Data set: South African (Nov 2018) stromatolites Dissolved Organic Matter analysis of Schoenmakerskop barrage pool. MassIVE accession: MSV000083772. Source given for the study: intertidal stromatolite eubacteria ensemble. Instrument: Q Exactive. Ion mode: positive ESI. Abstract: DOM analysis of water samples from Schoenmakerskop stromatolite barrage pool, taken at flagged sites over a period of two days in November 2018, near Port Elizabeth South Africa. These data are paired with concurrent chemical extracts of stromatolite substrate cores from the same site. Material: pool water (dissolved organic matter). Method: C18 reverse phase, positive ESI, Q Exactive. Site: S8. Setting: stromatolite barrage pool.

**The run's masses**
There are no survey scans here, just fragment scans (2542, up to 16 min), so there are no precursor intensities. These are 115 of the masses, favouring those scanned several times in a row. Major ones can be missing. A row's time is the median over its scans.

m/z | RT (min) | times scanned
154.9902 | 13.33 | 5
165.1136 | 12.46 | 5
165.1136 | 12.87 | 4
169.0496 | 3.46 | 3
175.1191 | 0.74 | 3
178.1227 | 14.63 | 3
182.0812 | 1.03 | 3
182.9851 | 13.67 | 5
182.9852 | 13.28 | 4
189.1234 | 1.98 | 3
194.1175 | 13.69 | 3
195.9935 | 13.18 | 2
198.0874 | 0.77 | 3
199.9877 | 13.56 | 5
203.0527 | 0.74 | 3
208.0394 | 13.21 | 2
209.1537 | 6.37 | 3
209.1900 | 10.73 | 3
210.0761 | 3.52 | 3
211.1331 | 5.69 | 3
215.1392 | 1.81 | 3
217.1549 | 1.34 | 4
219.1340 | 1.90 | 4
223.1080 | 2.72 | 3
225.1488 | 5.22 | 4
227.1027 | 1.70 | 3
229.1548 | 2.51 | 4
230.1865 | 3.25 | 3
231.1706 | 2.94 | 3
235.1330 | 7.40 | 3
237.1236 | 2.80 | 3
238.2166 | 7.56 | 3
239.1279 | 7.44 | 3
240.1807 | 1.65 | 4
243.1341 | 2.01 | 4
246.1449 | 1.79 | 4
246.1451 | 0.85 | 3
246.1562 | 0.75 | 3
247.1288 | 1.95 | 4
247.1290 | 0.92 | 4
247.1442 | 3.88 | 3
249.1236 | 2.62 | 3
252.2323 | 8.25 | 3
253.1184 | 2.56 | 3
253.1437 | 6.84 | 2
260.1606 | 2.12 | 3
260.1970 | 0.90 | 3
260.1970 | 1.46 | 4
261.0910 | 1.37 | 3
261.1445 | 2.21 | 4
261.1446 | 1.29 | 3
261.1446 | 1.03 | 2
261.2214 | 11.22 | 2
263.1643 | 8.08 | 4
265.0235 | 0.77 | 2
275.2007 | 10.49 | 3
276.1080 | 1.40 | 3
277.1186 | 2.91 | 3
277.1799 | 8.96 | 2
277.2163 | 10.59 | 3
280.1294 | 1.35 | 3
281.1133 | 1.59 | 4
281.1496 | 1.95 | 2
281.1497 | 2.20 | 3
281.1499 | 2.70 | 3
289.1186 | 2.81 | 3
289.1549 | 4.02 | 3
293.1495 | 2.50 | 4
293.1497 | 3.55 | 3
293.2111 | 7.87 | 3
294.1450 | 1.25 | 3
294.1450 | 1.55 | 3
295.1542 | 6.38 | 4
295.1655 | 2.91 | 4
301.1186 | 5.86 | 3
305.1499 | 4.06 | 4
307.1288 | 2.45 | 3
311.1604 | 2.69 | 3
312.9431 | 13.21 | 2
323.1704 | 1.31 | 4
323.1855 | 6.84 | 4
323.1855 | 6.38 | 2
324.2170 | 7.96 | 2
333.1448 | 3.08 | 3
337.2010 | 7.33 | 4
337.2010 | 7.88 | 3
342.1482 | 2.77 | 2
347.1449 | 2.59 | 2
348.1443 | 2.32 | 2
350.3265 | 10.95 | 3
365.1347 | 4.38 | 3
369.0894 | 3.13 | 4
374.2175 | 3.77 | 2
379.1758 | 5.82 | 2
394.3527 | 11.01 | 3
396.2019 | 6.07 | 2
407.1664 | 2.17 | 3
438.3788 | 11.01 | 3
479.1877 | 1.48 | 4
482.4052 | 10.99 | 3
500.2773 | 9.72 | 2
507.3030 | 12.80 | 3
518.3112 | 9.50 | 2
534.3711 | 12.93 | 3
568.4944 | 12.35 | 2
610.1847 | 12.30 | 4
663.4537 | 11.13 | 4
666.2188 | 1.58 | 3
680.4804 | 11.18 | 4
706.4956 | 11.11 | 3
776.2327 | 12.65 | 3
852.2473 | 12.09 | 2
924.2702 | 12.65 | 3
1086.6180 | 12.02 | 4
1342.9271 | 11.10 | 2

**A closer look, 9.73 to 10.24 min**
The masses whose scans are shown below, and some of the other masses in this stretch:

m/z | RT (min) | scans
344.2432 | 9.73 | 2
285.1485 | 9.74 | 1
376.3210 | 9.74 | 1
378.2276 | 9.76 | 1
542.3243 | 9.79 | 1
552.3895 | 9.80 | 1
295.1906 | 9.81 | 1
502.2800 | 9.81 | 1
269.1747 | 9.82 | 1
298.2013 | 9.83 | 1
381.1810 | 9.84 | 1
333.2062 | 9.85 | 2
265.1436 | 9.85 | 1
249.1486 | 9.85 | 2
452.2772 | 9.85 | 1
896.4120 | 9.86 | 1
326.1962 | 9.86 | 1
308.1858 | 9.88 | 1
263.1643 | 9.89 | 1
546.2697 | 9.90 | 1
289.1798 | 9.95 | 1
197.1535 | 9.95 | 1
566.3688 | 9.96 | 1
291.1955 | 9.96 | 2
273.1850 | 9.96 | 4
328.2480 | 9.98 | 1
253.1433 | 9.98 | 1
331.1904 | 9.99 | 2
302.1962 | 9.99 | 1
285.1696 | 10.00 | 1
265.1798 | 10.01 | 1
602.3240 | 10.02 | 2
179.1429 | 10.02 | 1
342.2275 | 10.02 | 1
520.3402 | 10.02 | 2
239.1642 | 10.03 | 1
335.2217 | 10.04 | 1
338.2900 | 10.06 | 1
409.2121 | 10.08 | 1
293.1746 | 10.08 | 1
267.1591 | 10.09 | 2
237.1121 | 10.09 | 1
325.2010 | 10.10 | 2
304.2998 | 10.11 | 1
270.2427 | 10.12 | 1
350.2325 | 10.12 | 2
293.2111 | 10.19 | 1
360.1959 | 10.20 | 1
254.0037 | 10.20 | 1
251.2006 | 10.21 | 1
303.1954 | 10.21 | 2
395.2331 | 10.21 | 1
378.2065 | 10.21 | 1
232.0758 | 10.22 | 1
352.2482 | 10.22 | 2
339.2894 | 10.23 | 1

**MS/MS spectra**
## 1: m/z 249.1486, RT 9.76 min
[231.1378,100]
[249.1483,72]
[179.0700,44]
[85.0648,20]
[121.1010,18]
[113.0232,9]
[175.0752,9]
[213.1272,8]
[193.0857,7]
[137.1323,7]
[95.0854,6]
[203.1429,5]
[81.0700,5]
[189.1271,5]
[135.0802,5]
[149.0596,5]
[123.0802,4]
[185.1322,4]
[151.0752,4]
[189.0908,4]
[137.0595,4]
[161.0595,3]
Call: C15H21O3+; most likely C15H20O3 as [M+H]+. No structure assigned.
Peak formulas, by exact mass:
81.0700: C6H9+
85.0648: C5H9O+
95.0854: C7H11+
113.0232: C5H5O3+
123.0802: C8H11O+
135.0802: C9H11O+
137.1323: C10H17+
149.0596: C9H9O2+
175.0752: C11H11O2+ (loss of C4H10O)
179.0700: C10H11O3+ (loss of C5H10)
189.1271: C13H17O+ (loss of C2H4O2)
193.0857: C11H13O3+ (loss of C4H8)
203.1429: C14H19O+ (loss of CH2O2)
213.1272: C15H17O+ (loss of 2 H2O)
231.1378: C15H19O2+ (loss of H2O)
249.1483: C15H21O3+ precursor

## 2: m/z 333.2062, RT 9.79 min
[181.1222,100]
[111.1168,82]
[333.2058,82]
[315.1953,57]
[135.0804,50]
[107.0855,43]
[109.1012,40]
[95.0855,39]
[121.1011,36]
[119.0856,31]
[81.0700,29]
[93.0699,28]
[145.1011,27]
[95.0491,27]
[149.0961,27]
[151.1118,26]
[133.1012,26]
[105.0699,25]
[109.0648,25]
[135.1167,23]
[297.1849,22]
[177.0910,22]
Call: The ion is C20H29O4+.
Peak formulas, by exact mass:
81.0700: C6H9+
93.0699: C7H9+
95.0491: C6H7O+
95.0855: C7H11+
105.0699: C8H9+
107.0855: C8H11+
109.0648: C7H9O+
109.1012: C8H13+
111.1168: C8H15+
119.0856: C9H11+
135.0804: C9H11O+
135.1167: C10H15+
145.1011: C11H13+
149.0961: C10H13O+
151.1118: C10H15O+
177.0910: C11H13O2+
181.1222: C11H17O2+
297.1849: C20H25O2+ (loss of 2 H2O)
315.1953: C20H27O3+ (loss of H2O)
333.2058: C20H29O4+ precursor

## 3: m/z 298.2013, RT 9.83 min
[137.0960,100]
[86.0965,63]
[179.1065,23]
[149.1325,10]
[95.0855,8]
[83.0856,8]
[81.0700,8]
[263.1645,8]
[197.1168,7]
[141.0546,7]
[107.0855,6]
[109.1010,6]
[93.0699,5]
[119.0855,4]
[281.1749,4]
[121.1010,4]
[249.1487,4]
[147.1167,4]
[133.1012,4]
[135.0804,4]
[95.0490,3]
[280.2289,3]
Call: The ion is C16H28NO4+.
Peak formulas, by exact mass:
81.0700: C6H9+
83.0856: C6H11+
93.0699: C7H9+
95.0855: C7H11+
107.0855: C8H11+
109.1010: C8H13+
119.0855: C9H11+
137.0960: C9H13O+
141.0546: C7H9O3+
149.1325: C11H17+
179.1065: C11H15O2+
197.1168: C11H17O3+
263.1645: C16H23O3+ (loss of H2O + NH3)
281.1749: C16H25O4+ (loss of NH3)

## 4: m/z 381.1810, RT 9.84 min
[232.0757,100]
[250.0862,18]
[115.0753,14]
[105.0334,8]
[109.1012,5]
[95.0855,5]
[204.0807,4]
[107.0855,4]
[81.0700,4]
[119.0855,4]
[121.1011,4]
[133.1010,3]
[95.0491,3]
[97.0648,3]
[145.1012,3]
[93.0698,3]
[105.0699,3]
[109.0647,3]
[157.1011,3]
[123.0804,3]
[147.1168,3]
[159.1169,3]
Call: Tentatively CCC(COC(=O)C(C#N)=C(c1ccccc1)c1ccccc1)CC(=O)O or a related isomer (C22H21NO4, [M+NH4]+). Class: Benzene and substituted derivatives.
Peak formulas, by exact mass:
81.0700: C6H9+
95.0855: C7H11+
105.0334: C7H5O+
107.0855: C8H11+
109.1012: C8H13+
115.0753: C6H11O2+
204.0807: C15H10N+
232.0757: C16H10NO+
250.0862: C16H12NO2+
Chance of each structure for C22H21NO4 [M+NH4]+:
CCC(COC(=O)C(C#N)=C(c1ccccc1)c1ccccc1)CC(=O)O (0.13)
4-acetyloxybutyl 2-cyano-3,3-diphenylprop-2-enoate, CC(=O)OCCCCOC(=O)C(C#N)=C(c1ccccc1)c1ccccc1 (0.06)
none of these (0.81)

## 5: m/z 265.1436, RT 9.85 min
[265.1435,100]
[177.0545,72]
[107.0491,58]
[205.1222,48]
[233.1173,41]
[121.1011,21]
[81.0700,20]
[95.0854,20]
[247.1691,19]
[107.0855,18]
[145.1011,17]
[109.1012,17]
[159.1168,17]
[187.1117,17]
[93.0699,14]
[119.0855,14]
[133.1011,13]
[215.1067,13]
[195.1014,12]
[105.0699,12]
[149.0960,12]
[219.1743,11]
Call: The ion is C15H21O4+.
Peak formulas, by exact mass:
81.0700: C6H9+
93.0699: C7H9+
95.0854: C7H11+
105.0699: C8H9+
107.0491: C7H7O+
107.0855: C8H11+
109.1012: C8H13+
119.0855: C9H11+
145.1011: C11H13+
149.0960: C10H13O+
159.1168: C12H15+
177.0545: C10H9O3+ (loss of C5H12O)
187.1117: C13H15O+ (loss of C2H6O3)
195.1014: C11H15O3+ (loss of C4H6O)
205.1222: C13H17O2+ (loss of C2H4O2)
215.1067: C14H15O2+
233.1173: C14H17O3+ (loss of CH4O)
265.1435: C15H21O4+ precursor

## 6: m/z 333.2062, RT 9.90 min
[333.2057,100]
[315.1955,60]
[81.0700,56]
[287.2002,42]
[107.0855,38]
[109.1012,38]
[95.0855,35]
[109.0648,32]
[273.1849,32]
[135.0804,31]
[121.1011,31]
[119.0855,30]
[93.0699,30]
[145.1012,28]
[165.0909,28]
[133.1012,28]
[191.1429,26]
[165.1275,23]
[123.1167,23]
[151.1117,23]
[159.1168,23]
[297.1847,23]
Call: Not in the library, but it fragments like 3,8,12,16-tetramethyl-7,18-dioxatricyclo[13.3.0.06,8]octadeca-2,11,15-trien-17-one (CC1=CCCC2(C)OC2CCC(C)=CC2OC(=O)C(C)=C2CC1) offset by +15.9949 = +O. So [M+H]+ of C20H28O4. The formula is firmer than the structure.
Peak formulas, by exact mass:
81.0700: C6H9+
93.0699: C7H9+
95.0855: C7H11+
107.0855: C8H11+
109.0648: C7H9O+
109.1012: C8H13+
119.0855: C9H11+
135.0804: C9H11O+
145.1012: C11H13+
151.1117: C10H15O+
159.1168: C12H15+
165.0909: C10H13O2+
165.1275: C11H17O+
273.1849: C18H25O2+ (loss of C2H4O2)
287.2002: C19H27O2+ (loss of CH2O2)
297.1847: C20H25O2+ (loss of 2 H2O)
315.1955: C20H27O3+ (loss of H2O)
333.2057: C20H29O4+ precursor

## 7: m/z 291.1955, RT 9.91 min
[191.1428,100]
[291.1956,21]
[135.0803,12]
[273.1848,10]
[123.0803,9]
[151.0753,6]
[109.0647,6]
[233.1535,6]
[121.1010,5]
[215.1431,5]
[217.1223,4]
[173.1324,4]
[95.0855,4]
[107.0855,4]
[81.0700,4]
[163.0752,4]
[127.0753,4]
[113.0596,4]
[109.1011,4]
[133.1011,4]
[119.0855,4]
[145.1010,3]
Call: The ion is C18H27O3+.
Peak formulas, by exact mass:
95.0855: C7H11+
107.0855: C8H11+
109.0647: C7H9O+
123.0803: C8H11O+
135.0803: C9H11O+
151.0753: C9H11O2+
173.1324: C13H17+
191.1428: C13H19O+
215.1431: C15H19O+ (loss of C3H8O2)
217.1223: C14H17O2+ (loss of C4H10O)
233.1535: C15H21O2+ (loss of C3H6O)
273.1848: C18H25O2+ (loss of H2O)
291.1956: C18H27O3+ precursor

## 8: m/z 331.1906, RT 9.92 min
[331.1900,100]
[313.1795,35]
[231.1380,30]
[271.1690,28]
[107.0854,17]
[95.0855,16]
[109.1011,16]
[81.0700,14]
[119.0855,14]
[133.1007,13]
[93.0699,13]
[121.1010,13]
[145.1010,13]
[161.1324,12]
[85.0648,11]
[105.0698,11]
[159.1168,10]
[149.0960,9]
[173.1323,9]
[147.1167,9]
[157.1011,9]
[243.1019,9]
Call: The ion is best explained as C20H27O4+.
Peak formulas, by exact mass:
81.0700: C6H9+
85.0648: C5H9O+
93.0699: C7H9+
95.0855: C7H11+
105.0698: C8H9+
107.0854: C8H11+
109.1011: C8H13+
119.0855: C9H11+
145.1010: C11H13+
147.1167: C11H15+
149.0960: C10H13O+
157.1011: C12H13+
159.1168: C12H15+
161.1324: C12H17+
173.1323: C13H17+
231.1380: C15H19O2+
243.1019: C15H15O3+ (loss of C5H12O)
271.1690: C18H23O2+ (loss of C2H4O2)
313.1795: C20H25O3+ (loss of H2O)
331.1900: C20H27O4+ precursor

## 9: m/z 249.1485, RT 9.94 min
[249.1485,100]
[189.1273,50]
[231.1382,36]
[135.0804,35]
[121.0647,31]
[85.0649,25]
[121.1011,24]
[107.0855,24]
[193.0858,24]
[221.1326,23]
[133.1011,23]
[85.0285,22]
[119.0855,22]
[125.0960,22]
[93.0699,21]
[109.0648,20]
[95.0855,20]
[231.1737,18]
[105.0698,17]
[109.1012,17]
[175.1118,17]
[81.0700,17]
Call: The ion is C15H21O3+. Class: Prenol lipids.
Peak formulas, by exact mass:
81.0700: C6H9+
85.0285: C4H5O2+
85.0649: C5H9O+
93.0699: C7H9+
95.0855: C7H11+
105.0698: C8H9+
107.0855: C8H11+
109.0648: C7H9O+
109.1012: C8H13+
119.0855: C9H11+
121.0647: C8H9O+
125.0960: C8H13O+
135.0804: C9H11O+
175.1118: C12H15O+ (loss of C3H6O2)
189.1273: C13H17O+ (loss of C2H4O2)
193.0858: C11H13O3+ (loss of C4H8)
231.1382: C15H19O2+ (loss of H2O)
249.1485: C15H21O3+ precursor

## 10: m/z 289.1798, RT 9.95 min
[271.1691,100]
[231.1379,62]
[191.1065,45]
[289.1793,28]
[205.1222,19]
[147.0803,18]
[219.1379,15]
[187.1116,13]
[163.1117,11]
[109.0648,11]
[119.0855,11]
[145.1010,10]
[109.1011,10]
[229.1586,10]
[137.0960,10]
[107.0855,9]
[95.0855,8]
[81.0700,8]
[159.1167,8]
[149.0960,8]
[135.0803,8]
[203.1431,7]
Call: The ion is C18H25O3+.
Peak formulas, by exact mass:
81.0700: C6H9+
95.0855: C7H11+
107.0855: C8H11+
109.0648: C7H9O+
109.1011: C8H13+
119.0855: C9H11+
135.0803: C9H11O+
137.0960: C9H13O+
145.1010: C11H13+
147.0803: C10H11O+
149.0960: C10H13O+
159.1167: C12H15+
163.1117: C11H15O+
187.1116: C13H15O+
191.1065: C12H15O2+ (loss of C6H10O)
203.1431: C14H19O+ (loss of C4H6O2)
205.1222: C13H17O2+ (loss of C5H8O)
219.1379: C14H19O2+ (loss of C4H6O)
229.1586: C16H21O+ (loss of C2H4O2)
231.1379: C15H19O2+ (loss of C3H6O)
271.1691: C18H23O2+ (loss of H2O)
289.1793: C18H25O3+ precursor
Chance of each structure for C18H24O3 [M+H]+:
CC(=O)C=CC=C(C)C=CC1=C(C)C(=O)C(O)CC1(C)C (0.07)
CC(C=CC1(O)C(C)=C(C2CC2)C(=O)CC1(C)C)=CC=O (0.04)
none of these (0.89)

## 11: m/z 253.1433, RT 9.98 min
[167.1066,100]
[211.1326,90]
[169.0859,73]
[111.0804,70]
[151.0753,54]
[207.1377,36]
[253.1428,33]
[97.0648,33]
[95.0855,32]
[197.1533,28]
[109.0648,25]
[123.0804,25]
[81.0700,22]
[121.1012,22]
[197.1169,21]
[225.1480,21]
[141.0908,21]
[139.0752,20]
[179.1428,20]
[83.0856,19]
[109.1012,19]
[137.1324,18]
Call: The ion is C14H21O4+.
Peak formulas, by exact mass:
81.0700: C6H9+
83.0856: C6H11+
95.0855: C7H11+
97.0648: C6H9O+
109.0648: C7H9O+
109.1012: C8H13+
111.0804: C7H11O+
123.0804: C8H11O+
137.1324: C10H17+
139.0752: C8H11O2+
141.0908: C8H13O2+
151.0753: C9H11O2+
167.1066: C10H15O2+ (loss of C4H6O2)
169.0859: C9H13O3+ (loss of C5H8O)
179.1428: C12H19O+ (loss of C2H2O3)
197.1169: C11H17O3+ (loss of C3H4O)
197.1533: C12H21O2+ (loss of C2O2)
207.1377: C13H19O2+ (loss of CH2O2)
211.1326: C12H19O3+ (loss of C2H2O)
225.1480: C13H21O3+ (loss of CO)
253.1428: C14H21O4+ precursor

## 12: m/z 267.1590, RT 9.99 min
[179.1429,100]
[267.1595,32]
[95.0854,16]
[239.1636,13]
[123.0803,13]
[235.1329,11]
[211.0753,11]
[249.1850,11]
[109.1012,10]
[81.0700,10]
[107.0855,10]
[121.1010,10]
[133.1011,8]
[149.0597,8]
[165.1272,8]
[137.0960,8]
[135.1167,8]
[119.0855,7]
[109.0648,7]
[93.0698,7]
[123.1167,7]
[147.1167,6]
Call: The ion is C15H23O4+.
Peak formulas, by exact mass:
81.0700: C6H9+
93.0698: C7H9+
95.0854: C7H11+
107.0855: C8H11+
109.0648: C7H9O+
109.1012: C8H13+
119.0855: C9H11+
123.0803: C8H11O+
123.1167: C9H15+
135.1167: C10H15+
137.0960: C9H13O+
147.1167: C11H15+
149.0597: C9H9O2+
165.1272: C11H17O+
179.1429: C12H19O+ (loss of C3H4O3)
235.1329: C14H19O3+ (loss of CH4O)
239.1636: C14H23O3+ (loss of CO)
267.1595: C15H23O4+ precursor

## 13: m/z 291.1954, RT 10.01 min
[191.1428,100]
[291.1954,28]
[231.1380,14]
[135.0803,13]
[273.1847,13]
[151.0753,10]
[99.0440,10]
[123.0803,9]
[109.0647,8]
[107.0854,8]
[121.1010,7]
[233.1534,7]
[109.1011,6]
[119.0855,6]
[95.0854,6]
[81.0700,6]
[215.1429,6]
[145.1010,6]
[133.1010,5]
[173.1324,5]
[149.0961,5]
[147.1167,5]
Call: The ion is C18H27O3+.
Peak formulas, by exact mass:
81.0700: C6H9+
95.0854: C7H11+
99.0440: C5H7O2+
107.0854: C8H11+
109.0647: C7H9O+
109.1011: C8H13+
119.0855: C9H11+
123.0803: C8H11O+
135.0803: C9H11O+
145.1010: C11H13+
147.1167: C11H15+
149.0961: C10H13O+
151.0753: C9H11O2+
173.1324: C13H17+
191.1428: C13H19O+
215.1429: C15H19O+ (loss of C3H8O2)
231.1380: C15H19O2+ (loss of C3H8O)
233.1534: C15H21O2+ (loss of C3H6O)
273.1847: C18H25O2+ (loss of H2O)
291.1954: C18H27O3+ precursor

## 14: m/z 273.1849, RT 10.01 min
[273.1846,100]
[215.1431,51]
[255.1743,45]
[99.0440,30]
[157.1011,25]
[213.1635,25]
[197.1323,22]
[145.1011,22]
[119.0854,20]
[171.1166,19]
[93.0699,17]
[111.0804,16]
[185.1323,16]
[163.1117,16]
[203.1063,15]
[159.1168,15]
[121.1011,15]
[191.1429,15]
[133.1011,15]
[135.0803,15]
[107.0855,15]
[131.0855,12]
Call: The ion is C18H25O2+.
Peak formulas, by exact mass:
93.0699: C7H9+
99.0440: C5H7O2+
107.0855: C8H11+
111.0804: C7H11O+
119.0854: C9H11+
131.0855: C10H11+
135.0803: C9H11O+
145.1011: C11H13+
157.1011: C12H13+
159.1168: C12H15+
163.1117: C11H15O+
171.1166: C13H15+
185.1323: C14H17+ (loss of C4H8O2)
191.1429: C13H19O+ (loss of C5H6O)
197.1323: C15H17+ (loss of C3H8O2)
203.1063: C13H15O2+ (loss of C5H10)
213.1635: C16H21+ (loss of C2H4O2)
215.1431: C15H19O+ (loss of C3H6O)
255.1743: C18H23O+ (loss of H2O)
273.1846: C18H25O2+ precursor

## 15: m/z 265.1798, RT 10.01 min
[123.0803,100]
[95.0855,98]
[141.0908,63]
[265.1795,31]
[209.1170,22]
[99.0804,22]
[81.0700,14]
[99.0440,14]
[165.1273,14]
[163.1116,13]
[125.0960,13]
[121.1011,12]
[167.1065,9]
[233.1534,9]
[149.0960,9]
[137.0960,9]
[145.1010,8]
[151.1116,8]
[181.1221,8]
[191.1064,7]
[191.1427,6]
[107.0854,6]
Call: The ion is C16H25O3+.
Peak formulas, by exact mass:
81.0700: C6H9+
95.0855: C7H11+
99.0440: C5H7O2+
99.0804: C6H11O+
107.0854: C8H11+
123.0803: C8H11O+
125.0960: C8H13O+
137.0960: C9H13O+
141.0908: C8H13O2+
145.1010: C11H13+
149.0960: C10H13O+
151.1116: C10H15O+
163.1116: C11H15O+
165.1273: C11H17O+
167.1065: C10H15O2+ (loss of C6H10O)
181.1221: C11H17O2+ (loss of C5H8O)
191.1064: C12H15O2+ (loss of C4H10O)
191.1427: C13H19O+ (loss of C3H6O2)
209.1170: C12H17O3+ (loss of C4H8)
233.1534: C15H21O2+ (loss of CH4O)
265.1795: C16H25O3+ precursor

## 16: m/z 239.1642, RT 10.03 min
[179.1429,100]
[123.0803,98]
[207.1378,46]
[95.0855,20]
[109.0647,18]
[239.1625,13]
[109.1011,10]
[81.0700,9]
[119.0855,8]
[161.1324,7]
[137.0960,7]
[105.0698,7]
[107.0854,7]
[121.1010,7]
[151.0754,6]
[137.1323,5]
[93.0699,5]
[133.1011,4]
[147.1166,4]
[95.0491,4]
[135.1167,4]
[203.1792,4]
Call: C14H23O3+; most likely C14H22O3 as [M+H]+. No structure assigned.
Peak formulas, by exact mass:
81.0700: C6H9+
93.0699: C7H9+
95.0855: C7H11+
105.0698: C8H9+
107.0854: C8H11+
109.0647: C7H9O+
109.1011: C8H13+
119.0855: C9H11+
123.0803: C8H11O+
137.0960: C9H13O+
137.1323: C10H17+
151.0754: C9H11O2+ (loss of C5H12O)
161.1324: C12H17+ (loss of C2H6O3)
179.1429: C12H19O+ (loss of C2H4O2)
207.1378: C13H19O2+ (loss of CH4O)
239.1625: C14H23O3+ precursor

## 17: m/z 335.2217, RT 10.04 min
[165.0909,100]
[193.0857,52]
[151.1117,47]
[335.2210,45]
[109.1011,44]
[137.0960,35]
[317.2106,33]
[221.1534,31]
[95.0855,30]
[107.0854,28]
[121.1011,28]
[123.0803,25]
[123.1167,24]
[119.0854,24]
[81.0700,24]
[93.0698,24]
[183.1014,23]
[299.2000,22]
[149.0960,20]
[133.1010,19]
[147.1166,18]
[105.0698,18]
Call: The ion is C20H31O4+.
Peak formulas, by exact mass:
81.0700: C6H9+
93.0698: C7H9+
95.0855: C7H11+
105.0698: C8H9+
107.0854: C8H11+
109.1011: C8H13+
119.0854: C9H11+
123.0803: C8H11O+
123.1167: C9H15+
137.0960: C9H13O+
147.1166: C11H15+
149.0960: C10H13O+
151.1117: C10H15O+
165.0909: C10H13O2+
183.1014: C10H15O3+
193.0857: C11H13O3+
221.1534: C14H21O2+
299.2000: C20H27O2+ (loss of 2 H2O)
317.2106: C20H29O3+ (loss of H2O)
335.2210: C20H31O4+ precursor

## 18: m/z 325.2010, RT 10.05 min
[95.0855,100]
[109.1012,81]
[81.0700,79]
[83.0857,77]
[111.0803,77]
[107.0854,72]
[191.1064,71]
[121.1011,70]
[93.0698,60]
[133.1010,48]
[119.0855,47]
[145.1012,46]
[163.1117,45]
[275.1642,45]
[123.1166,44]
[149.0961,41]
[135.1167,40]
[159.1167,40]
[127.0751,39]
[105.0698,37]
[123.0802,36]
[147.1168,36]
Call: The ion is C18H29O5+.
Peak formulas, by exact mass:
81.0700: C6H9+
83.0857: C6H11+
93.0698: C7H9+
95.0855: C7H11+
105.0698: C8H9+
107.0854: C8H11+
109.1012: C8H13+
111.0803: C7H11O+
119.0855: C9H11+
123.0802: C8H11O+
123.1166: C9H15+
127.0751: C7H11O2+
135.1167: C10H15+
145.1012: C11H13+
147.1168: C11H15+
149.0961: C10H13O+
159.1167: C12H15+
163.1117: C11H15O+
191.1064: C12H15O2+
275.1642: C17H23O3+

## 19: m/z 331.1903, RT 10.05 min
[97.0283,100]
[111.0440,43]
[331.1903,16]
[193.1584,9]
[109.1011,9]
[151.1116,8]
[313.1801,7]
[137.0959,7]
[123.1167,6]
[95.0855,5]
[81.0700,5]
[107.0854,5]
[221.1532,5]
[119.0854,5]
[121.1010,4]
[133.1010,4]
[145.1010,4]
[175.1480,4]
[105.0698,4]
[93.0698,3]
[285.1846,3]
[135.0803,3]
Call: The ion is C20H27O4+.
Peak formulas, by exact mass:
81.0700: C6H9+
95.0855: C7H11+
97.0283: C5H5O2+
107.0854: C8H11+
109.1011: C8H13+
111.0440: C6H7O2+
119.0854: C9H11+
123.1167: C9H15+
137.0959: C9H13O+
145.1010: C11H13+
151.1116: C10H15O+
175.1480: C13H19+
193.1584: C13H21O+
221.1532: C14H21O2+
313.1801: C20H25O3+ (loss of H2O)
331.1903: C20H27O4+ precursor

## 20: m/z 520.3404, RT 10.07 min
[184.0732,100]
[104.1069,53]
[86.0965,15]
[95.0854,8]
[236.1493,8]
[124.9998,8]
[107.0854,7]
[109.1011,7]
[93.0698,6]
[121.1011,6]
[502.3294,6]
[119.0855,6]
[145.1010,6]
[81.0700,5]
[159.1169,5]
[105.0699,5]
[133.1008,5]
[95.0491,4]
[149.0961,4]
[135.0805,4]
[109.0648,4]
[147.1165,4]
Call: [M+H]+ of LPC 18:2, C26H50NO7P (rule-based lipid annotation).
Peak formulas, by exact mass:
81.0700: C6H9+
86.0965: C5H12N+
93.0698: C7H9+
95.0491: C6H7O+
95.0854: C7H11+
104.1069: C5H14NO+
105.0699: C8H9+
107.0854: C8H11+
109.1011: C8H13+
119.0855: C9H11+
124.9998: C2H6O4P+
135.0805: C9H11O+
145.1010: C11H13+
149.0961: C10H13O+
159.1169: C12H15+
184.0732: C5H15NO4P+
502.3294: C26H49NO6P+ (loss of H2O)

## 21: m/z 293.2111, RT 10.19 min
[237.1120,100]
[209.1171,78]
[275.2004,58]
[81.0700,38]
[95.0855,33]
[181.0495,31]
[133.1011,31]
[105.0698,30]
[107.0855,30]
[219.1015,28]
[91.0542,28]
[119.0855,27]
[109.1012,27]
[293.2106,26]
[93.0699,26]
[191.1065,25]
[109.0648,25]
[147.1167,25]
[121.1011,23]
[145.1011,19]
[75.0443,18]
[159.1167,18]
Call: The ion is C18H29O3+.
Peak formulas, by exact mass:
75.0443: C3H7O2+
81.0700: C6H9+
91.0542: C7H7+
93.0699: C7H9+
95.0855: C7H11+
105.0698: C8H9+
107.0855: C8H11+
109.0648: C7H9O+
109.1012: C8H13+
119.0855: C9H11+
145.1011: C11H13+
147.1167: C11H15+
159.1167: C12H15+
191.1065: C12H15O2+
209.1171: C12H17O3+ (loss of C6H12)
275.2004: C18H27O2+ (loss of H2O)
293.2106: C18H29O3+ precursor

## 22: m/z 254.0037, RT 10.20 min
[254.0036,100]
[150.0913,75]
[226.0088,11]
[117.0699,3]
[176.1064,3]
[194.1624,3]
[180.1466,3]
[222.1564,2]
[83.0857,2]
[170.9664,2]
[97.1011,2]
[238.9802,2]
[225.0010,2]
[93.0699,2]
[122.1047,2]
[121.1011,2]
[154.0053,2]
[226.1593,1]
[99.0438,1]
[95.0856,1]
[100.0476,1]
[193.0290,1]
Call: Neutral losses: CO to 226.0088.

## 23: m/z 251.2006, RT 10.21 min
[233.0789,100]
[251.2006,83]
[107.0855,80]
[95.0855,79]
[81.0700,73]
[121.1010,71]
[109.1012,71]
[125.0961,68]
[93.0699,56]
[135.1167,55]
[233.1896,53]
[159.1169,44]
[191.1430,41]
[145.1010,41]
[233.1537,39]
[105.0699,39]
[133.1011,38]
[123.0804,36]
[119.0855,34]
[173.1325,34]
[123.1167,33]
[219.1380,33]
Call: The ion is C16H27O2+.
Peak formulas, by exact mass:
81.0700: C6H9+
93.0699: C7H9+
95.0855: C7H11+
105.0699: C8H9+
107.0855: C8H11+
109.1012: C8H13+
119.0855: C9H11+
123.0804: C8H11O+
123.1167: C9H15+
125.0961: C8H13O+
135.1167: C10H15+
173.1325: C13H17+
191.1430: C13H19O+ (loss of C3H8O)
233.1896: C16H25O+ (loss of H2O)
251.2006: C16H27O2+ precursor

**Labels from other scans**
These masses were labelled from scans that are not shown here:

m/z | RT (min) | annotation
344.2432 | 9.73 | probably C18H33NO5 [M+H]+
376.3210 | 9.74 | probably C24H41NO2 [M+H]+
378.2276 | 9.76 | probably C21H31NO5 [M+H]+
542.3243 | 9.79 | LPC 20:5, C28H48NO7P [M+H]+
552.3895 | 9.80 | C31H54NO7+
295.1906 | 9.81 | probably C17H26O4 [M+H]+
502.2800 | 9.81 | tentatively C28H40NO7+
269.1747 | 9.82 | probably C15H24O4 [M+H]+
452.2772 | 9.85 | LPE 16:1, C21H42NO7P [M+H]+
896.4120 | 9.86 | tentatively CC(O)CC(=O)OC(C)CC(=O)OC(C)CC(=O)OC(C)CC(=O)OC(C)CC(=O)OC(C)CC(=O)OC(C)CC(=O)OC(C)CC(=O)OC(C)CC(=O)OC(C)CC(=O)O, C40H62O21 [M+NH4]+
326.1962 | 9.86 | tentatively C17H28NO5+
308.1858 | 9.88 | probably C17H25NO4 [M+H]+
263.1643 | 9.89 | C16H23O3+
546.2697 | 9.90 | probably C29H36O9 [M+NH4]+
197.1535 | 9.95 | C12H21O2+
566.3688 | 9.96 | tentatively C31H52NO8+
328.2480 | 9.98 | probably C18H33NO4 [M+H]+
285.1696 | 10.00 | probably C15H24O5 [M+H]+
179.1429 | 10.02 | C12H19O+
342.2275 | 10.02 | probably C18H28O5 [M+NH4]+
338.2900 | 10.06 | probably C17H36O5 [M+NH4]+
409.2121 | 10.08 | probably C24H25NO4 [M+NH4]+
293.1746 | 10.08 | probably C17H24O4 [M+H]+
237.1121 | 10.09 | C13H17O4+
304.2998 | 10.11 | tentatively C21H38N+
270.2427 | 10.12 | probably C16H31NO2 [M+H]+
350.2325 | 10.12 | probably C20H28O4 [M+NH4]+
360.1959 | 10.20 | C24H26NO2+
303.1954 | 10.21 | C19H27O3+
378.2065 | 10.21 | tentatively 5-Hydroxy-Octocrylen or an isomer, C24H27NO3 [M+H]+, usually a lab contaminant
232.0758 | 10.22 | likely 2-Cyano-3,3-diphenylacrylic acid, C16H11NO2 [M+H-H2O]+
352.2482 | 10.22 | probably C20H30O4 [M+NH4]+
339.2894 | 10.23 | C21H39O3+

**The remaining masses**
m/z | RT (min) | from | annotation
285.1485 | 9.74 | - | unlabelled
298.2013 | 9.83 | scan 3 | C16H28NO4+
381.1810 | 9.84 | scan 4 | tentatively CCC(COC(=O)C(C#N)=C(c1ccccc1)c1ccccc1)CC(=O)O or an isomer, C22H21NO4 [M+NH4]+, usually a lab contaminant
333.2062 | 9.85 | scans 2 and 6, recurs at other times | probably C20H28O4 [M+H]+ (perhaps background, or a peak's tail)
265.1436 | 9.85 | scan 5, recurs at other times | C15H21O4+ (perhaps background, or a peak's tail)
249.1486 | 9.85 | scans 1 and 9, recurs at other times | probably C15H20O3 [M+H]+ (perhaps background, or a peak's tail)
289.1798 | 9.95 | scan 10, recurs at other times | C18H25O3+ (perhaps background, or a peak's tail)
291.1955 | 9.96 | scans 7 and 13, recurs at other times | C18H27O3+ (perhaps background, or a peak's tail)
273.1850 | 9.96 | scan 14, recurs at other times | C18H25O2+ (perhaps background, or a peak's tail)
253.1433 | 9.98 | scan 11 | C14H21O4+
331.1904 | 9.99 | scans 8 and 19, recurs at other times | C20H27O4+ (perhaps background, or a peak's tail)
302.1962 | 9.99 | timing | probably [M+NH4]+ of the molecule that gives 285.1696 (C15H24O5)
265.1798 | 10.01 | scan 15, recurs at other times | C16H25O3+ (perhaps background, or a peak's tail)
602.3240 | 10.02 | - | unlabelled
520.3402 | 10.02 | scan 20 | LPC 18:2, C26H50NO7P [M+H]+
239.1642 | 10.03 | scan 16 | probably C14H22O3 [M+H]+
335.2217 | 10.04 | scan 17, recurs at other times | C20H31O4+ (perhaps background, or a peak's tail)
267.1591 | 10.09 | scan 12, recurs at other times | C15H23O4+ (perhaps background, or a peak's tail)
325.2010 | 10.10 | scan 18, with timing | probably [M+H]+ of the molecule that gives 342.2275 (C18H28O5)
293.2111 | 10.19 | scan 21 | C18H29O3+
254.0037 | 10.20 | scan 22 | unlabelled
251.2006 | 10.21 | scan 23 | C16H27O2+
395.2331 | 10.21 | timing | probably [M+NH4]+ of the molecule that gives 378.2065 (tentatively 5-Hydroxy-Octocrylen or an isomer), usually a lab contaminant

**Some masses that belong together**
- At 10.00 min, 2 masses probably come from one molecule, C15H24O5: 285.1696 [M+H]+ and 302.1962 [M+NH4]+.
- At 10.02 min, 2 masses probably come from one molecule, C18H28O5: 342.2275 [M+NH4]+ and 325.2010 [M+H]+.
- At 10.21 min, 2 masses probably come from one molecule, tentatively 5-Hydroxy-Octocrylen or an isomer (C24H27NO3), usually a lab contaminant: 378.2065 [M+H]+ and 395.2331 [M+NH4]+.